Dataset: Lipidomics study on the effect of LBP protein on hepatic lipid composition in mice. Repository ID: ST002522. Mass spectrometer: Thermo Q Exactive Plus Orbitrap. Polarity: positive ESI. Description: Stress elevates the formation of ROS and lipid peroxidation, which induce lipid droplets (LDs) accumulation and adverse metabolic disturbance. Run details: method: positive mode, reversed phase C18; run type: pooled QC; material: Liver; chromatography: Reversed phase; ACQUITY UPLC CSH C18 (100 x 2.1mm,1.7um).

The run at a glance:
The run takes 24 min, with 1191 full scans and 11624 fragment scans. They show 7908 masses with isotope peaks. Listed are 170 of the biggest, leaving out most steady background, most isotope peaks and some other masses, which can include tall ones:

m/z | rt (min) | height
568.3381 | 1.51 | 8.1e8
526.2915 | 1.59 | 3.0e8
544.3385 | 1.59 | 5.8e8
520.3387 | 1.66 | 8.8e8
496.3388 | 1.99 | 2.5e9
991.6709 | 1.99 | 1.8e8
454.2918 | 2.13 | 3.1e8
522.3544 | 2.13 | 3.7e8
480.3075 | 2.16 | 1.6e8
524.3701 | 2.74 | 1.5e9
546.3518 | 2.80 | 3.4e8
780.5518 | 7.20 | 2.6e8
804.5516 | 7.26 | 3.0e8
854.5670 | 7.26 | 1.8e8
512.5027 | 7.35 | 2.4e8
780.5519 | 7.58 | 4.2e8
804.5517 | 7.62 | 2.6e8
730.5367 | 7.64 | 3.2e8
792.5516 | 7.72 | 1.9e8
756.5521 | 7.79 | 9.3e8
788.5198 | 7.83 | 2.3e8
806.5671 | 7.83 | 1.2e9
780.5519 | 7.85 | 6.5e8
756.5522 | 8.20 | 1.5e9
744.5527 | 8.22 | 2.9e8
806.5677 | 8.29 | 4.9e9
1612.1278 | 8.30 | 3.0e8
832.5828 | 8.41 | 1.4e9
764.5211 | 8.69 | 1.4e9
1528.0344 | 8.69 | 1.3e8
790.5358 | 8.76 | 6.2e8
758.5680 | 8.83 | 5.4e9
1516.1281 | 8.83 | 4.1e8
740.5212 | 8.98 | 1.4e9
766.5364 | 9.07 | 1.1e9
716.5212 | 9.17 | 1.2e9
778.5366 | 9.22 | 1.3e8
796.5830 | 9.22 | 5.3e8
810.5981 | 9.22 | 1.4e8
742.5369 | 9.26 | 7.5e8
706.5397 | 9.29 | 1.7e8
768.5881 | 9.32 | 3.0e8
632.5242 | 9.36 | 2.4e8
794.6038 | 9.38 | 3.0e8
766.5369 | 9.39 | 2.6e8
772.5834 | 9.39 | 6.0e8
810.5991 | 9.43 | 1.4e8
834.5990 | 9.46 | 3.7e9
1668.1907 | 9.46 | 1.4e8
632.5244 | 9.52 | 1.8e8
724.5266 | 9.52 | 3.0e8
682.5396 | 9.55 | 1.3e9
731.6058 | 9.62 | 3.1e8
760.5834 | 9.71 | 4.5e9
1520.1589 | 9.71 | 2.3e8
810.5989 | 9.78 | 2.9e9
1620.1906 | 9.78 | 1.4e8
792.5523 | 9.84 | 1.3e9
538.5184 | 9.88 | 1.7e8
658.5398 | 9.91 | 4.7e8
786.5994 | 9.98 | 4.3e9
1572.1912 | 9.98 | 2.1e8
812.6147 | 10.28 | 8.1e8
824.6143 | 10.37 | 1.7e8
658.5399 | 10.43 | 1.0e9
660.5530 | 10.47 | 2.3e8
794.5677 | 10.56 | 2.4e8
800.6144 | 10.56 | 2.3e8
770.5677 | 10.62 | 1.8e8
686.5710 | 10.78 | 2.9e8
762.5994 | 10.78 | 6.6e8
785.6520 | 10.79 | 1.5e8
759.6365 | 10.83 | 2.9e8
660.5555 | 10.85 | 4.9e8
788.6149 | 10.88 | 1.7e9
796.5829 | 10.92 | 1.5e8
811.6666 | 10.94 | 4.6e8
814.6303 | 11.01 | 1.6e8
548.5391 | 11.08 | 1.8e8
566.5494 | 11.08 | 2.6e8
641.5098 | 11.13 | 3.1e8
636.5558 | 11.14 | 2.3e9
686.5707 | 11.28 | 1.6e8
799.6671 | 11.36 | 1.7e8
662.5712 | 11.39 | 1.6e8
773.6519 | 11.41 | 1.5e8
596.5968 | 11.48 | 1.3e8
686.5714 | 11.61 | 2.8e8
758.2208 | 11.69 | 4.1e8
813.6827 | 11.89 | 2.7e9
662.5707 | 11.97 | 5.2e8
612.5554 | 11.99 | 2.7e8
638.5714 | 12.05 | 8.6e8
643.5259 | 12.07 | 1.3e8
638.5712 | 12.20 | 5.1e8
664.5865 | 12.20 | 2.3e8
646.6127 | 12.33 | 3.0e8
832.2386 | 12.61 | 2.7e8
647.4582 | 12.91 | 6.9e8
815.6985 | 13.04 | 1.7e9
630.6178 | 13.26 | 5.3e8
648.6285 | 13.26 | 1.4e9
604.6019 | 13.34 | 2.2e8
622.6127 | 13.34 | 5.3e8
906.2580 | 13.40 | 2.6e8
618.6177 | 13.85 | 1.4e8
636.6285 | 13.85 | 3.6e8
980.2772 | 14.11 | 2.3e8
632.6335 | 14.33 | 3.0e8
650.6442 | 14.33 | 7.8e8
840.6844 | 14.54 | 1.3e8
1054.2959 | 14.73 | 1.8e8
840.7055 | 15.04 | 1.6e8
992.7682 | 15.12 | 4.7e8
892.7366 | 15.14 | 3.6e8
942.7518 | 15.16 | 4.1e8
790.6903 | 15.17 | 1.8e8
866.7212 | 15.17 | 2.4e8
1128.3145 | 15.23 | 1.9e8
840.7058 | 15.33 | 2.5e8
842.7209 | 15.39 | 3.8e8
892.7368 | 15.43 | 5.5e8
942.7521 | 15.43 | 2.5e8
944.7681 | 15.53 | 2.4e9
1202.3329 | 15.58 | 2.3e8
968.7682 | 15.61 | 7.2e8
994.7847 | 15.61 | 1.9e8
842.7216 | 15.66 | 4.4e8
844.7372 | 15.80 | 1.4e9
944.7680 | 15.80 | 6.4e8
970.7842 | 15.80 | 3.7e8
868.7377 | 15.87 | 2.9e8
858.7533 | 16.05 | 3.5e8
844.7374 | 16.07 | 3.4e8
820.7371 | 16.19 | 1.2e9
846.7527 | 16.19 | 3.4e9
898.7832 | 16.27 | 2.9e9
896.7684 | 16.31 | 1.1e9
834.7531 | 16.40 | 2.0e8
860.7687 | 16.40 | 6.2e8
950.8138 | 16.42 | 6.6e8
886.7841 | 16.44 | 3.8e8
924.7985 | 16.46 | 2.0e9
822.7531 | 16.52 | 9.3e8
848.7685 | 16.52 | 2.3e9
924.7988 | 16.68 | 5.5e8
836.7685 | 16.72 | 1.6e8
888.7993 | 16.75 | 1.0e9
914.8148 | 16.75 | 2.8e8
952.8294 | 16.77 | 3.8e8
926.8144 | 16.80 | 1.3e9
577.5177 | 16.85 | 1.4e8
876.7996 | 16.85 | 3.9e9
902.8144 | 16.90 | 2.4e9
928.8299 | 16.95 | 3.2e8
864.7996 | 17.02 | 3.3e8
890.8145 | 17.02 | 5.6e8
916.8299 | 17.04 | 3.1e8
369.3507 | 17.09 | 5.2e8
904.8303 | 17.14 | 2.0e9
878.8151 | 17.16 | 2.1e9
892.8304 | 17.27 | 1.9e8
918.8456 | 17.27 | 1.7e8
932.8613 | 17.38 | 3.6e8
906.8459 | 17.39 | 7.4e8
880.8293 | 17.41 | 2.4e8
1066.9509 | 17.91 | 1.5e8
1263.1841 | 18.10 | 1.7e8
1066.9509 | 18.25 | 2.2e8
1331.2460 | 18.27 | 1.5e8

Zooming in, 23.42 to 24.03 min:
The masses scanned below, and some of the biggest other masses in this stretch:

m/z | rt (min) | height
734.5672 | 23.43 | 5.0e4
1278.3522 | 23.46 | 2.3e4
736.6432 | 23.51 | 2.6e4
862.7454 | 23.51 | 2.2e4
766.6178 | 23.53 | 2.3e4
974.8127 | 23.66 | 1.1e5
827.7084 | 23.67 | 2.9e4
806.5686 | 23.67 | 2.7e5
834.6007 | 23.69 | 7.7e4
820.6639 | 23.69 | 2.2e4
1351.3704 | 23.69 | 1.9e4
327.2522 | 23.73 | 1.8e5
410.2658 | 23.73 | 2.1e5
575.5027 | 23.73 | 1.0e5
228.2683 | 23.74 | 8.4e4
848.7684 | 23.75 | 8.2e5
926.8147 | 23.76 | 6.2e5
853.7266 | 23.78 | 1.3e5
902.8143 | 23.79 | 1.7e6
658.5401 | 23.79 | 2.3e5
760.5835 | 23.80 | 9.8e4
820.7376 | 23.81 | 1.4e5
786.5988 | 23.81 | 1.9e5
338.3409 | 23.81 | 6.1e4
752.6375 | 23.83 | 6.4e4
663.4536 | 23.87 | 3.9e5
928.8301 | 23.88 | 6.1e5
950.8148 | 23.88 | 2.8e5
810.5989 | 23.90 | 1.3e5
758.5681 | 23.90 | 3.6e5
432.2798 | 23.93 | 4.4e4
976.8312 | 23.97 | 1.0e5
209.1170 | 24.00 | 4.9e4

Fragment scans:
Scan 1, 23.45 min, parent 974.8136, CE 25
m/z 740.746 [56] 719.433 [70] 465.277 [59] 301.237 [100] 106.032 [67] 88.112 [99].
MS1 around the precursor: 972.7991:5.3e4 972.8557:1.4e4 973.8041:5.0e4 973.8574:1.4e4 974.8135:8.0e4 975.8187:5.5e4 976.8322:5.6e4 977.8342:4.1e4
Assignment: Ion formula probably C63H108NO6+.

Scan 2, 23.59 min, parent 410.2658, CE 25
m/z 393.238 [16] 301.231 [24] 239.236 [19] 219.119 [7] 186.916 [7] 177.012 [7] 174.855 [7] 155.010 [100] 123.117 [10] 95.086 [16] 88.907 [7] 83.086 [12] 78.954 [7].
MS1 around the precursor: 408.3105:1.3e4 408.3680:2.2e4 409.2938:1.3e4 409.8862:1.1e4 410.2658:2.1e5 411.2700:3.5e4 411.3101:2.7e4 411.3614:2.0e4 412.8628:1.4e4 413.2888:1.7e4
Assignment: Ion formula probably C19H41NO6P+. A better scan would help confirm this.
Chance of each structure:
CPA(16:0/0:0), CCCCCCCCCCCCCCCC(=O)OCC1COP(=O)(O)O1 as [M+NH4]+ (0.42)
C=CCCCCOC(COCCCCCCCC)COP(=O)(O)OCCN as [M+H]+ (0.07)
other (0.51)

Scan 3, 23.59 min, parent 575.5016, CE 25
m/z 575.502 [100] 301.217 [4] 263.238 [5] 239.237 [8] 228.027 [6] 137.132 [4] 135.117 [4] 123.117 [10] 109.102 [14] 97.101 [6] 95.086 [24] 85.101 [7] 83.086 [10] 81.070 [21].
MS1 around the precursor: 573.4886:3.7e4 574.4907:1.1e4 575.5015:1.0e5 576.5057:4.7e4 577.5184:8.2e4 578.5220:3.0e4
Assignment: Composition C37H67O4+; not identified further. A better scan would help confirm this.

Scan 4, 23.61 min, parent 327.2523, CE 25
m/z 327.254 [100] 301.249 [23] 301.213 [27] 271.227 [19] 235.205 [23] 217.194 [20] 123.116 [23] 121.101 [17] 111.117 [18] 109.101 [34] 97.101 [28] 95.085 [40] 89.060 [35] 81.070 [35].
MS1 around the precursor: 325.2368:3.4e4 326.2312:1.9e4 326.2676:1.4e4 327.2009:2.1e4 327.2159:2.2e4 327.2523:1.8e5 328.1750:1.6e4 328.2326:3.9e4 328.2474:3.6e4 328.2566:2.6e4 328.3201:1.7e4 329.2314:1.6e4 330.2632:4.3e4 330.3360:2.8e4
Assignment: Fragment formulas: 95.085 C7H11+, 81.070 C6H9+. Composition C19H35O4+; not identified further.

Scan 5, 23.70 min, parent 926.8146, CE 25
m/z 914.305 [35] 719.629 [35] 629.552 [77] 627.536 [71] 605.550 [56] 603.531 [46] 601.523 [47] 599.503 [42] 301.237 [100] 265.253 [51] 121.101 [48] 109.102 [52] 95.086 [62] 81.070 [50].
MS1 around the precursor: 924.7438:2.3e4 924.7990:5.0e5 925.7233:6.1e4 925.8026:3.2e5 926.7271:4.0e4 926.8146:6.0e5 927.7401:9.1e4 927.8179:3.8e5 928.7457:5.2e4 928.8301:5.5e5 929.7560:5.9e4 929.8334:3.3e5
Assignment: Fragments: 629.552 C41H73O4+, 301.237 C17H33O4+. triacylglycerol; TG 56:5; C59H104O6; [M+NH4]+. Only the total of carbons and double bonds is known.

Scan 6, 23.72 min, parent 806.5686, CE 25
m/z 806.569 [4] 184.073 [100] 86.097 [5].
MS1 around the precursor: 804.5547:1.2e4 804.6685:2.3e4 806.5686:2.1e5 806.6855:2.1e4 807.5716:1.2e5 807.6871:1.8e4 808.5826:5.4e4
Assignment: Fragment formulas: 184.073 C5H15NO4P+, 86.097 C5H12N+. Ion C46H81NO8P+, likely [M+H]+ of C46H80NO8P; structure open.

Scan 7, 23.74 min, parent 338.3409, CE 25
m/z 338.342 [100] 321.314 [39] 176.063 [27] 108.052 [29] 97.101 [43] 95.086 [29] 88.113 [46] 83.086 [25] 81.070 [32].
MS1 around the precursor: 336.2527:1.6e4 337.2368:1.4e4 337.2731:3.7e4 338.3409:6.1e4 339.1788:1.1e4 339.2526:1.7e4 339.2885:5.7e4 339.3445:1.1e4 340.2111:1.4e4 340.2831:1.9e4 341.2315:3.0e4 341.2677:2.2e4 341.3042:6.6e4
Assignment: Fragment formulas: 97.101 C7H13+, 88.113 C5H14N+. Tentatively amylamine-C17:1, CCCCCCC=CCCCCCCCCC(=O)NCCCCC or a related isomer (C22H43NO, [M+H]+).

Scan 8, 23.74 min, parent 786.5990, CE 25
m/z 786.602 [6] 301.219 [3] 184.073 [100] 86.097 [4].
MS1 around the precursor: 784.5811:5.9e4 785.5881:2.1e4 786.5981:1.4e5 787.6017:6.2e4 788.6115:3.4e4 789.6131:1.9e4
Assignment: [M+H]+ of PC 36:2, C44H84NO8P (rule-based lipid annotation). Sum composition; the individual chains are not resolved.

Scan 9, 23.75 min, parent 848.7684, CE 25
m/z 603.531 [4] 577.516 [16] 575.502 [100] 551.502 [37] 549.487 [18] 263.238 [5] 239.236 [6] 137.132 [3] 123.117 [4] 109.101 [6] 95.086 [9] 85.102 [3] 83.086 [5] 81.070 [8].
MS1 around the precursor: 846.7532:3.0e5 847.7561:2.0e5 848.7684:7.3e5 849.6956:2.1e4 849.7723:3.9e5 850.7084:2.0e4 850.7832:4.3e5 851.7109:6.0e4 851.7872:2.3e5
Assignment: Fragment formulas: 549.487 C35H65O4+, 95.086 C7H11+. [M+NH4]+ of TG 50:2, C53H98O6 (rule-based lipid annotation).

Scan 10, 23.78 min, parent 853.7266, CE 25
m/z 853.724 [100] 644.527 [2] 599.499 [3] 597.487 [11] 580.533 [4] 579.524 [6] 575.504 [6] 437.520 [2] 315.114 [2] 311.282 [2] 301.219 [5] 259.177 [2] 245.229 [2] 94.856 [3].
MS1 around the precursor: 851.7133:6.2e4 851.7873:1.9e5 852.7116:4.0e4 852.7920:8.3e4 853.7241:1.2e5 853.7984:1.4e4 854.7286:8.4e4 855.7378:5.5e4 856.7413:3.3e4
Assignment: Ion formula probably C53H98NaO6+. Another ion of the same compound would help confirm this.

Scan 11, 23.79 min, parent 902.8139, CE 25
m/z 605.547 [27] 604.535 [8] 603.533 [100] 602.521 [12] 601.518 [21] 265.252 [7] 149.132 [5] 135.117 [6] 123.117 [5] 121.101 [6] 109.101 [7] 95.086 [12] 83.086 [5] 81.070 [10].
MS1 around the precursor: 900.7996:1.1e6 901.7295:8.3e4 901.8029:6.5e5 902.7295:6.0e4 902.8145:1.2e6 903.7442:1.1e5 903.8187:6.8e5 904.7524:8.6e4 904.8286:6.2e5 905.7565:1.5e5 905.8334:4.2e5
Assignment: Assigned ions: 601.518 C39H69O4+, 135.117 C10H15+, 121.101 C9H13+, 109.101 C8H13+, 95.086 C7H11+, 81.070 C6H9+. Lipid: TG 54:3 (C57H104O6, [M+NH4]+). Sum composition; the individual chains are not resolved.

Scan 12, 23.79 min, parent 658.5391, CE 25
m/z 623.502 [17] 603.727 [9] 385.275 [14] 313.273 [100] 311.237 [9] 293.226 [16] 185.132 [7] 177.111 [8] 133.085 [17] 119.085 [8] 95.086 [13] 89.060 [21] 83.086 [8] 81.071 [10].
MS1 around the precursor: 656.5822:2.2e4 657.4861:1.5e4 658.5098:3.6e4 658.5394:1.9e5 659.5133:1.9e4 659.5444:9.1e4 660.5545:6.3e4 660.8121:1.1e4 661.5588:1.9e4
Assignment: Assigned product ions: 385.275 C25H37O3+, 293.226 C22H29+, 95.086 C7H11+, 81.071 C6H9+. Level 3: DG 16:0_22:6 | C41H68O5 | [M+NH4]+. Chain lengths come from the fragments; sn-positions and double-bond positions are open.

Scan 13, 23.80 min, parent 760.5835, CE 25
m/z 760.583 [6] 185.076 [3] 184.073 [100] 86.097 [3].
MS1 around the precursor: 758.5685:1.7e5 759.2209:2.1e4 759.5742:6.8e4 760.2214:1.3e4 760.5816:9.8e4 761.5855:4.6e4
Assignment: phosphatidylcholine; PC 34:1; C42H82NO8P; [M+H]+. Only the total of carbons and double bonds is known.

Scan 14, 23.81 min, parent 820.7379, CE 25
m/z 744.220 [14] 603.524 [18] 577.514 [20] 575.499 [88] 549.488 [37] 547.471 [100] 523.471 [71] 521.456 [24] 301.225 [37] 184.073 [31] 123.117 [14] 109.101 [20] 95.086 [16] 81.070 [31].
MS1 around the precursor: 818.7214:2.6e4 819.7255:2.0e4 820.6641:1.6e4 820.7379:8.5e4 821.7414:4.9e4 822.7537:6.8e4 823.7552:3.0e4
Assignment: Fragment formulas: 549.488 C35H65O4+, 547.471 C35H63O4+, 523.471 C33H63O4+. The ion is best explained as C51H98NO6+.

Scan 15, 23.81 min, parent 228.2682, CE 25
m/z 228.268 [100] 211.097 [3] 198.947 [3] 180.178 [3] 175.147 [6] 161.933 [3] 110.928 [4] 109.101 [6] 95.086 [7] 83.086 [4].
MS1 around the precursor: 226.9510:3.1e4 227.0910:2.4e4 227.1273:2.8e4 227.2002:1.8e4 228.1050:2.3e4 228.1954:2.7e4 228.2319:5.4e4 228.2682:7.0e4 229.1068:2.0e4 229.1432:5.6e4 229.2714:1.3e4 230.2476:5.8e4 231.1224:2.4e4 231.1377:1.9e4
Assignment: Ion formula probably C15H34N+. The spectrum may be mixed.

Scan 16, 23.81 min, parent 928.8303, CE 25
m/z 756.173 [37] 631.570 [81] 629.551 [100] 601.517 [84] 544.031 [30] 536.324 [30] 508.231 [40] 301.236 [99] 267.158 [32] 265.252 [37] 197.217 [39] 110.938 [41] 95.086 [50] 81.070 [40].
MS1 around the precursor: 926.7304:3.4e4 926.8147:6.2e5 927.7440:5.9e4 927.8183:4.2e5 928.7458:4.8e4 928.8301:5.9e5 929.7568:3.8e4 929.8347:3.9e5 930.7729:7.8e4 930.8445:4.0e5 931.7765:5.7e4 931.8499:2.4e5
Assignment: Peaks explained: 631.570 C41H75O4+, 629.551 C41H73O4+, 265.252 C18H33O+, 95.086 C7H11+, 81.070 C6H9+. Lipid: TG 56:4 (C59H106O6, [M+NH4]+).

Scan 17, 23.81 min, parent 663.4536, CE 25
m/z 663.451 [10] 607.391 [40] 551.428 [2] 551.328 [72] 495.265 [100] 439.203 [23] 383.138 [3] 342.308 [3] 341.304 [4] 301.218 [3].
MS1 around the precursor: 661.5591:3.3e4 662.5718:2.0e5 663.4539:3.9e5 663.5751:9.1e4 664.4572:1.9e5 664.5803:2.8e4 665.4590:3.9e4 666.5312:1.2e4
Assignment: The precursor loses C4H8 (butene) to 607.391. Putatively Tris(2,4-di-tert-butylphenyl)phosphate (C42H63O4P, [M+H]+): CC(C)(C)c1ccc(OP(=O)(Oc2ccc(C(C)(C)C)cc2C(C)(C)C)Oc2ccc(C(C)(C)C)cc2C(C)(C)C)c(C(C)(C)C)c1 No standard was run, so an isomer is possible.

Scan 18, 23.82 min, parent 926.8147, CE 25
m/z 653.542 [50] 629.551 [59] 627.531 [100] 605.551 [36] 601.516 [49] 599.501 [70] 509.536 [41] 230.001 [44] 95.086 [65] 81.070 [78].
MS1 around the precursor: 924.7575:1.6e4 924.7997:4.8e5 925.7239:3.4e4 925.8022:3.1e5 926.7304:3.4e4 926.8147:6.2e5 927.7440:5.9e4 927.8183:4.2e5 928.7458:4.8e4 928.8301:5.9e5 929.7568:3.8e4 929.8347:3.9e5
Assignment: Assigned ions: 95.086 C7H11+, 81.070 C6H9+. Lipid: TG 56:5 (C59H104O6, [M+NH4]+).

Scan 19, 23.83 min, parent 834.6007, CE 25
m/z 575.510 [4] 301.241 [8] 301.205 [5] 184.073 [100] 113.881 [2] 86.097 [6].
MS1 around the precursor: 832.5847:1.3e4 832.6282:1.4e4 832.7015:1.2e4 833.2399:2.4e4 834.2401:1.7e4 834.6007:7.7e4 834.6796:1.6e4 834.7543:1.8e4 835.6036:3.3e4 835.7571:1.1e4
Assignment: Fragment formulas: 184.073 C5H15NO4P+, 86.097 C5H12N+. Lipid: PC 40:6 (C48H84NO8P, [M+H]+). Sum composition; the individual chains are not resolved.

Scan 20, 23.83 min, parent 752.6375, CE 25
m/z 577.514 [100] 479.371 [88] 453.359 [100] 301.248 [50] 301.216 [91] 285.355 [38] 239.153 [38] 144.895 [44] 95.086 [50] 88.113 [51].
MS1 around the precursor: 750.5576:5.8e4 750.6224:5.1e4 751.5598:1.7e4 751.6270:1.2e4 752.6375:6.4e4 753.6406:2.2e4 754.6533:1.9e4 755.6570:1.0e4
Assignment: Assigned product ions: 453.359 C27H49O5+, 301.216 C20H29O2+. Ion formula probably C45H86NO7+.

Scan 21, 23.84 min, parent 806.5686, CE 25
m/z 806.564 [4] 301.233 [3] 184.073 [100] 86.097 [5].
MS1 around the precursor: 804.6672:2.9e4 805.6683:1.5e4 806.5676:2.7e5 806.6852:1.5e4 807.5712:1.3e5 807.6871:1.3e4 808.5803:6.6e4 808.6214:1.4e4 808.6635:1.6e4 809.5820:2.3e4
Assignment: Fragment formulas: 184.073 C5H15NO4P+, 86.097 C5H12N+. [M+H]+ of PC 38:6, C46H80NO8P.

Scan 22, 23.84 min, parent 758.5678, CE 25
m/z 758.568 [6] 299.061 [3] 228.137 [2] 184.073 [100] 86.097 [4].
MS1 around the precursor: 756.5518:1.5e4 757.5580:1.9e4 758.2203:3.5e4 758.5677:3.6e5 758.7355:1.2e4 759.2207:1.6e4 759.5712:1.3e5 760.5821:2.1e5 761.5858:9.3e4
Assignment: [M+H]+ of PC 34:2, C42H80NO8P (rule-based lipid annotation). Sum composition; the individual chains are not resolved.

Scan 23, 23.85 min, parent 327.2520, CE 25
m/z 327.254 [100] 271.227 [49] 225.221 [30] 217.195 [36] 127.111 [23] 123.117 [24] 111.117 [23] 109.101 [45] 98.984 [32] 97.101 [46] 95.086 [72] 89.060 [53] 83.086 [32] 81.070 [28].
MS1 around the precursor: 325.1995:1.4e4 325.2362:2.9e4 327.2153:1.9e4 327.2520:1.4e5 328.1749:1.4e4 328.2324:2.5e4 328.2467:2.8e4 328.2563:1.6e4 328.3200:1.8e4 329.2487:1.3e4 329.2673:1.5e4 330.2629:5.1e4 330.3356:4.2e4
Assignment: Peaks explained: 271.227 C16H31O3+, 109.101 C8H13+, 97.101 C7H13+, 95.086 C7H11+. Composition C19H35O4+; not identified further.

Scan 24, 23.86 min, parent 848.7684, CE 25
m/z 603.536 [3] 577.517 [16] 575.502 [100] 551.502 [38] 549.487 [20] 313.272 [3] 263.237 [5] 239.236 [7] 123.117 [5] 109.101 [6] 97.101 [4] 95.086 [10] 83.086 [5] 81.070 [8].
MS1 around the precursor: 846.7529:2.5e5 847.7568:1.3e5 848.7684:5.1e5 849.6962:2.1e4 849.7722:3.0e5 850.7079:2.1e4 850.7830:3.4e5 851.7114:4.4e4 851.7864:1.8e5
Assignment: Fragment formulas: 575.502 C37H67O4+, 551.502 C35H67O4+. triacylglycerol; TG 50:2; C53H98O6; [M+NH4]+. Only the total of carbons and double bonds is known.

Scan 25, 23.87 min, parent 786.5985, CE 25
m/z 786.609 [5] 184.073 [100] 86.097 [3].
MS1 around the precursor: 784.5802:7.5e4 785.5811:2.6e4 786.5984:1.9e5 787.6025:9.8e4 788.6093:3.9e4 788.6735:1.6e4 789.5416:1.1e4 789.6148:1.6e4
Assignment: Fragments are those of a phosphatidylcholine. Mass fits PC 36:2, C44H84NO8P, as [M+H]+. Sum composition; the individual chains are not resolved.

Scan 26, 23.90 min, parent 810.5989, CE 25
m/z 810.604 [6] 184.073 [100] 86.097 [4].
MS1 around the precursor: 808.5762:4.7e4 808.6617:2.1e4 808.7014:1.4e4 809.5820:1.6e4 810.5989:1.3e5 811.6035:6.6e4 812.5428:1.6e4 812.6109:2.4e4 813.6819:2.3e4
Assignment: [M+H]+ of PC 38:4, C46H84NO8P (rule-based lipid annotation). Only the total of carbons and double bonds is known.

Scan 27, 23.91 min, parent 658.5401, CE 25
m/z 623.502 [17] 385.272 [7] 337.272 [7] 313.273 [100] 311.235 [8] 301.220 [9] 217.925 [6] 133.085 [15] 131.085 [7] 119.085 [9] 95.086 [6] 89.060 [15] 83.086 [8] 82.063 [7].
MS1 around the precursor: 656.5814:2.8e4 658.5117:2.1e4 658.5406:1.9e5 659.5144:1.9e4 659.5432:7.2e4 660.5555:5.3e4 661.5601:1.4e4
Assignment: Assigned product ions: 131.085 C10H11+, 119.085 C9H11+, 95.086 C7H11+, 83.086 C6H11+. Level 3: DG 16:0_22:6 | C41H68O5 | [M+NH4]+. Chain lengths come from the fragments; sn-positions and double-bond positions are open.

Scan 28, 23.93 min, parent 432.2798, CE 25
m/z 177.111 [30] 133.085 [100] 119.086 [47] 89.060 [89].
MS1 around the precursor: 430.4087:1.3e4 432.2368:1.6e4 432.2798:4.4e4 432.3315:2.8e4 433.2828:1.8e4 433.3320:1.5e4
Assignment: Fragment formulas: 133.085 C6H13O3+, 119.086 C9H11+, 89.060 C4H9O2+. Nonaethylene glycol, OCCOCCOCCOCCOCCOCCOCCOCCOCCO or a close isomer (C18H38O10, [M+NH4]+). Class: Organooxygen compounds.
Chance of each structure for C18H38O10 [M+NH4]+:
Nonaethylene glycol, OCCOCCOCCOCCOCCOCCOCCOCCOCCO (0.45)
other (0.55)

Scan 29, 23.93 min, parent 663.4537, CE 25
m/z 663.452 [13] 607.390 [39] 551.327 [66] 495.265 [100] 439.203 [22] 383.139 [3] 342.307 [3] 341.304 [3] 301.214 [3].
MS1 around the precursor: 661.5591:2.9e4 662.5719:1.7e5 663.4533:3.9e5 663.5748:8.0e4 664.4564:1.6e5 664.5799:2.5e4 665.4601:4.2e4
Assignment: Neutral losses: C4H8 (butene) to 607.390. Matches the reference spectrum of Tris(2,4-di-tert-butylphenyl)phosphate. Formula C42H63O4P, ion [M+H]+, structure CC(C)(C)c1ccc(OP(=O)(Oc2ccc(C(C)(C)C)cc2C(C)(C)C)Oc2ccc(C(C)(C)C)cc2C(C)(C)C)c(C(C)(C)C)c1. A positional isomer or stereoisomer could give the same spectrum.

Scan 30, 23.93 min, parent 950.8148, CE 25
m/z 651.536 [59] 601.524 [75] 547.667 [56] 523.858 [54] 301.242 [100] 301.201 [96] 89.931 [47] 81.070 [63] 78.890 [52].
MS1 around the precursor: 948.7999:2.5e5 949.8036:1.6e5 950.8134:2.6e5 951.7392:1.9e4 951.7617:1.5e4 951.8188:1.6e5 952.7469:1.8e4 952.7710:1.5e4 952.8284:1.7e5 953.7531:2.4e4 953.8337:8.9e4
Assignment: Composition C59H109NNaO6+; not identified further. Another ion of the same compound would help confirm this.

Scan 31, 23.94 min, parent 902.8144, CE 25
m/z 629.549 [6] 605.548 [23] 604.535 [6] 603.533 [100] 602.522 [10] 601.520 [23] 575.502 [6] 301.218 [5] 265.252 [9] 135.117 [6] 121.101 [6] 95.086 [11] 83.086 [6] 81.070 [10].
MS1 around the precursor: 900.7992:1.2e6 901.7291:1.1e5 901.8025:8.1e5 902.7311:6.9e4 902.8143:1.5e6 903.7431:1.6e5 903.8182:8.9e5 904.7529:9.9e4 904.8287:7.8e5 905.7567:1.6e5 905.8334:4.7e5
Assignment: Fragment formulas: 601.520 C39H69O4+, 95.086 C7H11+, 83.086 C6H11+, 81.070 C6H9+. triacylglycerol; TG 54:3; C57H104O6; [M+NH4]+. Sum composition; the individual chains are not resolved.

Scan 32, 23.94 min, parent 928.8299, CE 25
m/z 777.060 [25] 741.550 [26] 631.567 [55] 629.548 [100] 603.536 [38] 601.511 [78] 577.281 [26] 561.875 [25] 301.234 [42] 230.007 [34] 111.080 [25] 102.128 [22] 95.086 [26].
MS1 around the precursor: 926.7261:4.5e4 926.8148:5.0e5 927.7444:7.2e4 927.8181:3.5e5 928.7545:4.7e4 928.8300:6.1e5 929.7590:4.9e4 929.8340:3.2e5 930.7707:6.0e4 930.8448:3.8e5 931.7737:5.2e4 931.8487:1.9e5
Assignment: Assigned product ions: 631.567 C41H75O4+, 603.536 C39H71O4+. Composition C59H110NO6+; not identified further.

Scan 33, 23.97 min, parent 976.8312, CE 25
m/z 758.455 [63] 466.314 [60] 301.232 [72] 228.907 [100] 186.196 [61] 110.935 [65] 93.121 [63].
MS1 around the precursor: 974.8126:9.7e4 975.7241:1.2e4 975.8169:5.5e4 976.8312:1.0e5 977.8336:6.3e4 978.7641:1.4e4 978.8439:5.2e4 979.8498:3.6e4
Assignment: Ion formula probably C63H110NO6+. Much of the strong signal is not assigned to this ion.

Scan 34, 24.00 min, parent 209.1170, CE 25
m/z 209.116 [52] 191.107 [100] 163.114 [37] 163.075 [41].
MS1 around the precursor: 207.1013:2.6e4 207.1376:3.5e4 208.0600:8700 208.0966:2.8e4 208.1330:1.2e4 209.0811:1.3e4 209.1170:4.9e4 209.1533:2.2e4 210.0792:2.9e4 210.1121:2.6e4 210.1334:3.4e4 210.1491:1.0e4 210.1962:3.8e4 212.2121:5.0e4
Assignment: Precursor loses H2O to 191.107, C2H6O to 163.075. Ion formula probably C12H17O3+. The call may need more than this one scan.

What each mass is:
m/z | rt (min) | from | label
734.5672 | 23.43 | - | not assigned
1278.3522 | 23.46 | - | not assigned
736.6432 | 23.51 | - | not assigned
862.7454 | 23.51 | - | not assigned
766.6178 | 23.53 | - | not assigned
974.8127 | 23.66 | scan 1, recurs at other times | tentatively C63H108NO6+ (perhaps background, or a peak's tail)
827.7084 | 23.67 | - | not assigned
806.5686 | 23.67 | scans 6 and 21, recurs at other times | PC 38:6, C46H80NO8P [M+H]+ (perhaps background, or a peak's tail)
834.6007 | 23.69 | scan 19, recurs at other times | PC 40:6, C48H84NO8P [M+H]+ (perhaps background, or a peak's tail)
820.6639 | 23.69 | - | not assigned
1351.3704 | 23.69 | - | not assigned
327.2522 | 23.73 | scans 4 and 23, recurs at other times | C19H35O4+ (perhaps background, or a peak's tail)
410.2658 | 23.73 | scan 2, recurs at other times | tentatively C19H41NO6P+ (perhaps background, or a peak's tail)
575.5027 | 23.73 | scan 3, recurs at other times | probably C37H67O4+ (perhaps background, or a peak's tail)
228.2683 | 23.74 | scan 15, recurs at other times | tentatively C15H34N+ (the spectrum may be mixed) (perhaps background, or a peak's tail)
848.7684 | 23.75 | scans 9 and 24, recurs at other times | TG 50:2, C53H98O6 [M+NH4]+ (perhaps background, or a peak's tail)
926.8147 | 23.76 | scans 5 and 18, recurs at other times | TG 56:5, C59H104O6 [M+NH4]+ (perhaps background, or a peak's tail)
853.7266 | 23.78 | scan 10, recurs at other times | tentatively C53H98NaO6+ (perhaps background, or a peak's tail)
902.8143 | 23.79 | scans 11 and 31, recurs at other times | TG 54:3, C57H104O6 [M+NH4]+ (perhaps background, or a peak's tail)
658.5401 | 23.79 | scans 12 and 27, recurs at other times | DG 16:0_22:6, C41H68O5 [M+NH4]+ (perhaps background, or a peak's tail)
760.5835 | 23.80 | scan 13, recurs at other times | PC 34:1, C42H82NO8P [M+H]+ (perhaps background, or a peak's tail)
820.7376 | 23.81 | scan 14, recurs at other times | C51H98NO6+ (perhaps background, or a peak's tail)
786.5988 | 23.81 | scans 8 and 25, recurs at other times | PC 36:2, C44H84NO8P [M+H]+ (perhaps background, or a peak's tail)
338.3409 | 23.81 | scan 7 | tentatively amylamine-C17:1 or an isomer, C22H43NO [M+H]+, usually a lab contaminant
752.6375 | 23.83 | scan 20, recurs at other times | tentatively C45H86NO7+ (perhaps background, or a peak's tail)
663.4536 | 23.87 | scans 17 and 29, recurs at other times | putatively Tris(2,4-di-tert-butylphenyl)phosphate, C42H63O4P [M+H]+, usually a lab contaminant (perhaps background, or a peak's tail)
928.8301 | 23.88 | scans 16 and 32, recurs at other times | TG 56:4, C59H106O6 [M+NH4]+ (perhaps background, or a peak's tail)
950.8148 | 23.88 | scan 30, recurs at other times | probably C59H109NNaO6+ (perhaps background, or a peak's tail)
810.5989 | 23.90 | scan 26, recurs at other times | PC 38:4, C46H84NO8P [M+H]+ (perhaps background, or a peak's tail)
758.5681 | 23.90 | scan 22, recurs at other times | PC 34:2, C42H80NO8P [M+H]+ (perhaps background, or a peak's tail)
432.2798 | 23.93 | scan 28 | Nonaethylene glycol or an isomer, C18H38O10 [M+NH4]+, usually a lab contaminant
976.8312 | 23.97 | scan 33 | tentatively C63H110NO6+ (the spectrum may be mixed)
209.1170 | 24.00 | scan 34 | tentatively C12H17O3+